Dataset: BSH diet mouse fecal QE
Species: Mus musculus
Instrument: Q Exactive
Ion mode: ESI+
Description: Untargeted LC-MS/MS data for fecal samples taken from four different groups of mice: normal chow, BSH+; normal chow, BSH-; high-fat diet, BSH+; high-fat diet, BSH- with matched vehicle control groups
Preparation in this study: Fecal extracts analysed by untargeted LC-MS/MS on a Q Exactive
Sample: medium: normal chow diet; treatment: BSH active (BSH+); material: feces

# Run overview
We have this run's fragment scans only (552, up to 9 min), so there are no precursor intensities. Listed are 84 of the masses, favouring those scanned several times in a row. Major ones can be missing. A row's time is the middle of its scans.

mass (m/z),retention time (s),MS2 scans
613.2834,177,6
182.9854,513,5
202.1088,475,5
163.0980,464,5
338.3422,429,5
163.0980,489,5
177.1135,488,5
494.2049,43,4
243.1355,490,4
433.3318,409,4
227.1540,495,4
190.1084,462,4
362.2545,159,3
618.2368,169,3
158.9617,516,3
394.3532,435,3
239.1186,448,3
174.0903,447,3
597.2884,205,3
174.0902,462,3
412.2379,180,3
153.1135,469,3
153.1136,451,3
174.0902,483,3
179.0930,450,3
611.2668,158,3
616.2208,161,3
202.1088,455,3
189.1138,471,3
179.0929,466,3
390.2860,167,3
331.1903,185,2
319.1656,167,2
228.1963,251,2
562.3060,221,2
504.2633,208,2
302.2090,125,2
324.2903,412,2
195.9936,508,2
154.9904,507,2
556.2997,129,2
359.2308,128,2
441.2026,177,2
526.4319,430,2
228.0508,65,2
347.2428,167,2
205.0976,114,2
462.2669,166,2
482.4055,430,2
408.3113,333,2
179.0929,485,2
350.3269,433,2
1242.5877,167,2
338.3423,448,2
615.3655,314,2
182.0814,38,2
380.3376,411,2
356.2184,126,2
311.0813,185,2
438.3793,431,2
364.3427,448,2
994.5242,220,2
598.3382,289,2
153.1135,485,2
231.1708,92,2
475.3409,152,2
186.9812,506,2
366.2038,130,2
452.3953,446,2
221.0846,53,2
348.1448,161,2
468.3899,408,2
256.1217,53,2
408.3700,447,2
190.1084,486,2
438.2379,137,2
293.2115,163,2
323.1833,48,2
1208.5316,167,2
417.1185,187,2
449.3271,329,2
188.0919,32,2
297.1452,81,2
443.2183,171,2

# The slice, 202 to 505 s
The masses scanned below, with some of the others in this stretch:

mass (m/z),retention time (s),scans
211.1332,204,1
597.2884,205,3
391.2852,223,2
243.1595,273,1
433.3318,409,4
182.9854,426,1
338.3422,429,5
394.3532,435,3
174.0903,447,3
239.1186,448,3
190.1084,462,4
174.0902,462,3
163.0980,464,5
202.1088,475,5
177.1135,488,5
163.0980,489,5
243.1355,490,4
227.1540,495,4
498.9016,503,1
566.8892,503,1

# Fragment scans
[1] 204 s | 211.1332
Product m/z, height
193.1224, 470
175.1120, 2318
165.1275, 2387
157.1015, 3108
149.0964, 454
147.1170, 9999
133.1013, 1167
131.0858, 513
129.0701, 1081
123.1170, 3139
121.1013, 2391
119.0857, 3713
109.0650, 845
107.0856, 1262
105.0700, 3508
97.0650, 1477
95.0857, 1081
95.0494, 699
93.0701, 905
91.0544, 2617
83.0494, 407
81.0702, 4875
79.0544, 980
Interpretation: A weak lead: FA 12:2;O2, C12H20O4, [M+H-H2O]+. Estimated probability 0.50.
Peak formulas, by exact mass: 79.0544: C6H7+ | 81.0702: C6H9+ | 83.0494: C5H7O+ | 91.0544: C7H7+ | 93.0701: C7H9+ | 95.0494: C6H7O+ | 95.0857: C7H11+ | 97.0650: C6H9O+ | 105.0700: C8H9+ | 107.0856: C8H11+ | 109.0650: C7H9O+ | 119.0857: C9H11+ loss of C3H8O3 | 121.1013: C9H13+ loss of C3H6O3 | 123.1170: C9H15+ loss of C3H4O3 | 129.0701: C10H9+ | 131.0858: C10H11+ | 133.1013: C10H13+ loss of C2H6O3 | 147.1170: C11H15+ loss of CH2O2 + H2O | 149.0964: C10H13O+ loss of C2H6O2 | 157.1015: C12H13+ loss of 3 H2O | 165.1275: C11H17O+ loss of CH2O2 | 175.1120: C12H15O+ loss of 2 H2O | 193.1224: C12H17O2+ loss of H2O

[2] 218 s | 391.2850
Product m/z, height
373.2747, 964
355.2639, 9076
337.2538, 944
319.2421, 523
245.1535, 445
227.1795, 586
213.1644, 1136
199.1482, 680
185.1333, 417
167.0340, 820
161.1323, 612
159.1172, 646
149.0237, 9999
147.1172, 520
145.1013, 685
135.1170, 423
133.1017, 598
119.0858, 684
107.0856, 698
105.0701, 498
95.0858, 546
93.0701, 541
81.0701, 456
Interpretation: Likely 12-Ketolithocholic acid, CC(CCC(=O)O)C1CCC2C3CCC4CC(O)CCC4(C)C3CC(=O)C12C or a close isomer (C24H38O4, [M+H]+). Estimated probability 0.75. Likely class: Steroids and steroid derivatives.
Candidates for C24H38O4 [M+H]+, with the chance of each: 12-Ketolithocholic acid, CC(CCC(=O)O)C1CCC2C3CCC4CC(O)CCC4(C)C3CC(=O)C12C (0.28) | 3beta-Hydroxy-11-oxo-5beta-cholan-24-oic Acid, CC(CCC(=O)O)C1CCC2C3CCC4CC(O)CCC4(C)C3C(=O)CC12C (0.12) | 3alpha,7beta-Dihydroxy-5beta-chol-22-en-24-oic Acid, CC(C=CC(=O)O)C1CCC2C3C(O)CC4CC(O)CCC4(C)C3CCC12C (0.06) | 7beta-Hydroxy-12-oxo-5beta-cholan-24-oic Acid, CC(CCC(=O)O)C1CCC2C3C(O)CC4CCCCC4(C)C3CC(=O)C12C (0.05) | not listed (0.49)
Peak formulas, by exact mass: 81.0701: C6H9+ | 93.0701: C7H9+ | 95.0858: C7H11+ | 105.0701: C8H9+ | 107.0856: C8H11+ | 119.0858: C9H11+ | 133.1017: C10H13+ | 135.1170: C10H15+ | 145.1013: C11H13+ | 147.1172: C11H15+ | 149.0237: C8H5O3+ | 159.1172: C12H15+ | 161.1323: C12H17+ | 167.0340: C8H7O4+ | 185.1333: C14H17+ | 199.1482: C15H19+ | 213.1644: C16H21+ | 227.1795: C17H23+ | 245.1535: C16H21O2+ | 319.2421: C24H31+ | 337.2538: C24H33O+ loss of 3 H2O | 355.2639: C24H35O2+ loss of 2 H2O | 373.2747: C24H37O3+ loss of H2O

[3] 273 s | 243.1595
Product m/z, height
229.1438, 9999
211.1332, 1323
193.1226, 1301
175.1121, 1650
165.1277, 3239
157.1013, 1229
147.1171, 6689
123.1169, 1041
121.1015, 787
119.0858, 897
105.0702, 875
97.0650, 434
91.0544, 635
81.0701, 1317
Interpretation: A weak lead: FA 12:2;O2 methyl ester, C13H22O4, [M+H]+. Estimated probability 0.55.
Peak formulas, by exact mass: 81.0701: C6H9+ | 91.0544: C7H7+ | 97.0650: C6H9O+ | 105.0702: C8H9+ | 119.0858: C9H11+ | 121.1015: C9H13+ | 123.1169: C9H15+ | 147.1171: C11H15+ | 157.1013: C12H13+ | 165.1277: C11H17O+ loss of C2H6O3 | 175.1121: C12H15O+ | 193.1226: C12H17O2+ | 211.1332: C12H19O3+ loss of CH4O | 229.1438: C12H21O4+ loss of CH2

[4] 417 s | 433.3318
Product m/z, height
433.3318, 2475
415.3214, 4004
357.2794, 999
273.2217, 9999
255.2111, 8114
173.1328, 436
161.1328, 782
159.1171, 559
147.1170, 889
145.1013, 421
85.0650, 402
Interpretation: [M+H]+ of C27H44O4; a weak lead is Barbourgenin, CC1C2C(CC3C4CCC5CC(O)CCC5(C)C4CCC32C)OC12CCC(CO)CO2 or something close to it. Estimated probability 0.51.
Candidates for C27H44O4 [M+H]+, with the chance of each: Barbourgenin, CC1C2C(CC3C4CCC5CC(O)CCC5(C)C4CCC32C)OC12CCC(CO)CO2 (0.05) | CC1C2C(CC3C4CCC5CC(O)CCC5(C)C4CCC32C)OC12CCC(C)(O)CO2 (0.05) | CC1COC2(OC3CC4C5CCC6CC(O)CCC6(C)C5CCC4(C)C3C2C)C(O)C1 (0.04) | CC1COC(C2(O)OC3CC4C5CCC6CC(O)CCC6(C)C5CCC4(C)C3C2C)C1 (0.03) | not listed (0.83)
Peak formulas, by exact mass: 85.0650: C5H9O+ | 145.1013: C11H13+ | 147.1170: C11H15+ | 159.1171: C12H15+ | 161.1328: C12H17+ | 173.1328: C13H17+ | 255.2111: C19H27+ | 273.2217: C19H29O+ | 357.2794: C24H37O2+ loss of C3H8O2 | 415.3214: C27H43O3+ loss of H2O | 433.3318: C27H45O4+ (precursor)

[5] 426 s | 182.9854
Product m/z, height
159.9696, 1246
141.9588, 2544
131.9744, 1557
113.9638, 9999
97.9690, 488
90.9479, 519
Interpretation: Reads as inorganic or metal-containing ion. Estimated probability 0.80.

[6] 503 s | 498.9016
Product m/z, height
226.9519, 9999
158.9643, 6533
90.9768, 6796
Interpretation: Reads as salt cluster ion. Estimated probability 0.96.

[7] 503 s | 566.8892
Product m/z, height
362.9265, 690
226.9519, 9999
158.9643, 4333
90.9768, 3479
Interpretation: Reads as salt cluster ion. Estimated probability 0.80.

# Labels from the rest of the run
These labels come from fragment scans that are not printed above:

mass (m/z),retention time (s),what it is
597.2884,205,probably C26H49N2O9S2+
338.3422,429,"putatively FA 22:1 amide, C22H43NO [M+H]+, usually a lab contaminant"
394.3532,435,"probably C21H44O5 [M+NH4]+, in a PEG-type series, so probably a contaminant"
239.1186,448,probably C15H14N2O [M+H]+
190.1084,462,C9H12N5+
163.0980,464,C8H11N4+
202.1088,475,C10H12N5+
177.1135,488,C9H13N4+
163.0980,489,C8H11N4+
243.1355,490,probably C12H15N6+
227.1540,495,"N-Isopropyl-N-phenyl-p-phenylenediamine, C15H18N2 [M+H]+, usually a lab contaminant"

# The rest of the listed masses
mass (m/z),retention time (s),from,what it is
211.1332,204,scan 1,"tentatively FA 12:2;O2, C12H20O4 [M+H-H2O]+"
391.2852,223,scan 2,"likely 12-Ketolithocholic acid or an isomer, C24H38O4 [M+H]+"
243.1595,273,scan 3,"tentatively FA 12:2;O2 methyl ester, C13H22O4 [M+H]+"
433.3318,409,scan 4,"tentatively Barbourgenin or an isomer, C27H44O4 [M+H]+"
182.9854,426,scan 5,probably an inorganic or metal-containing ion
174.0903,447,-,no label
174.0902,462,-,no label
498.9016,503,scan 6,probably a salt cluster ion
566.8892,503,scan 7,probably a salt cluster ion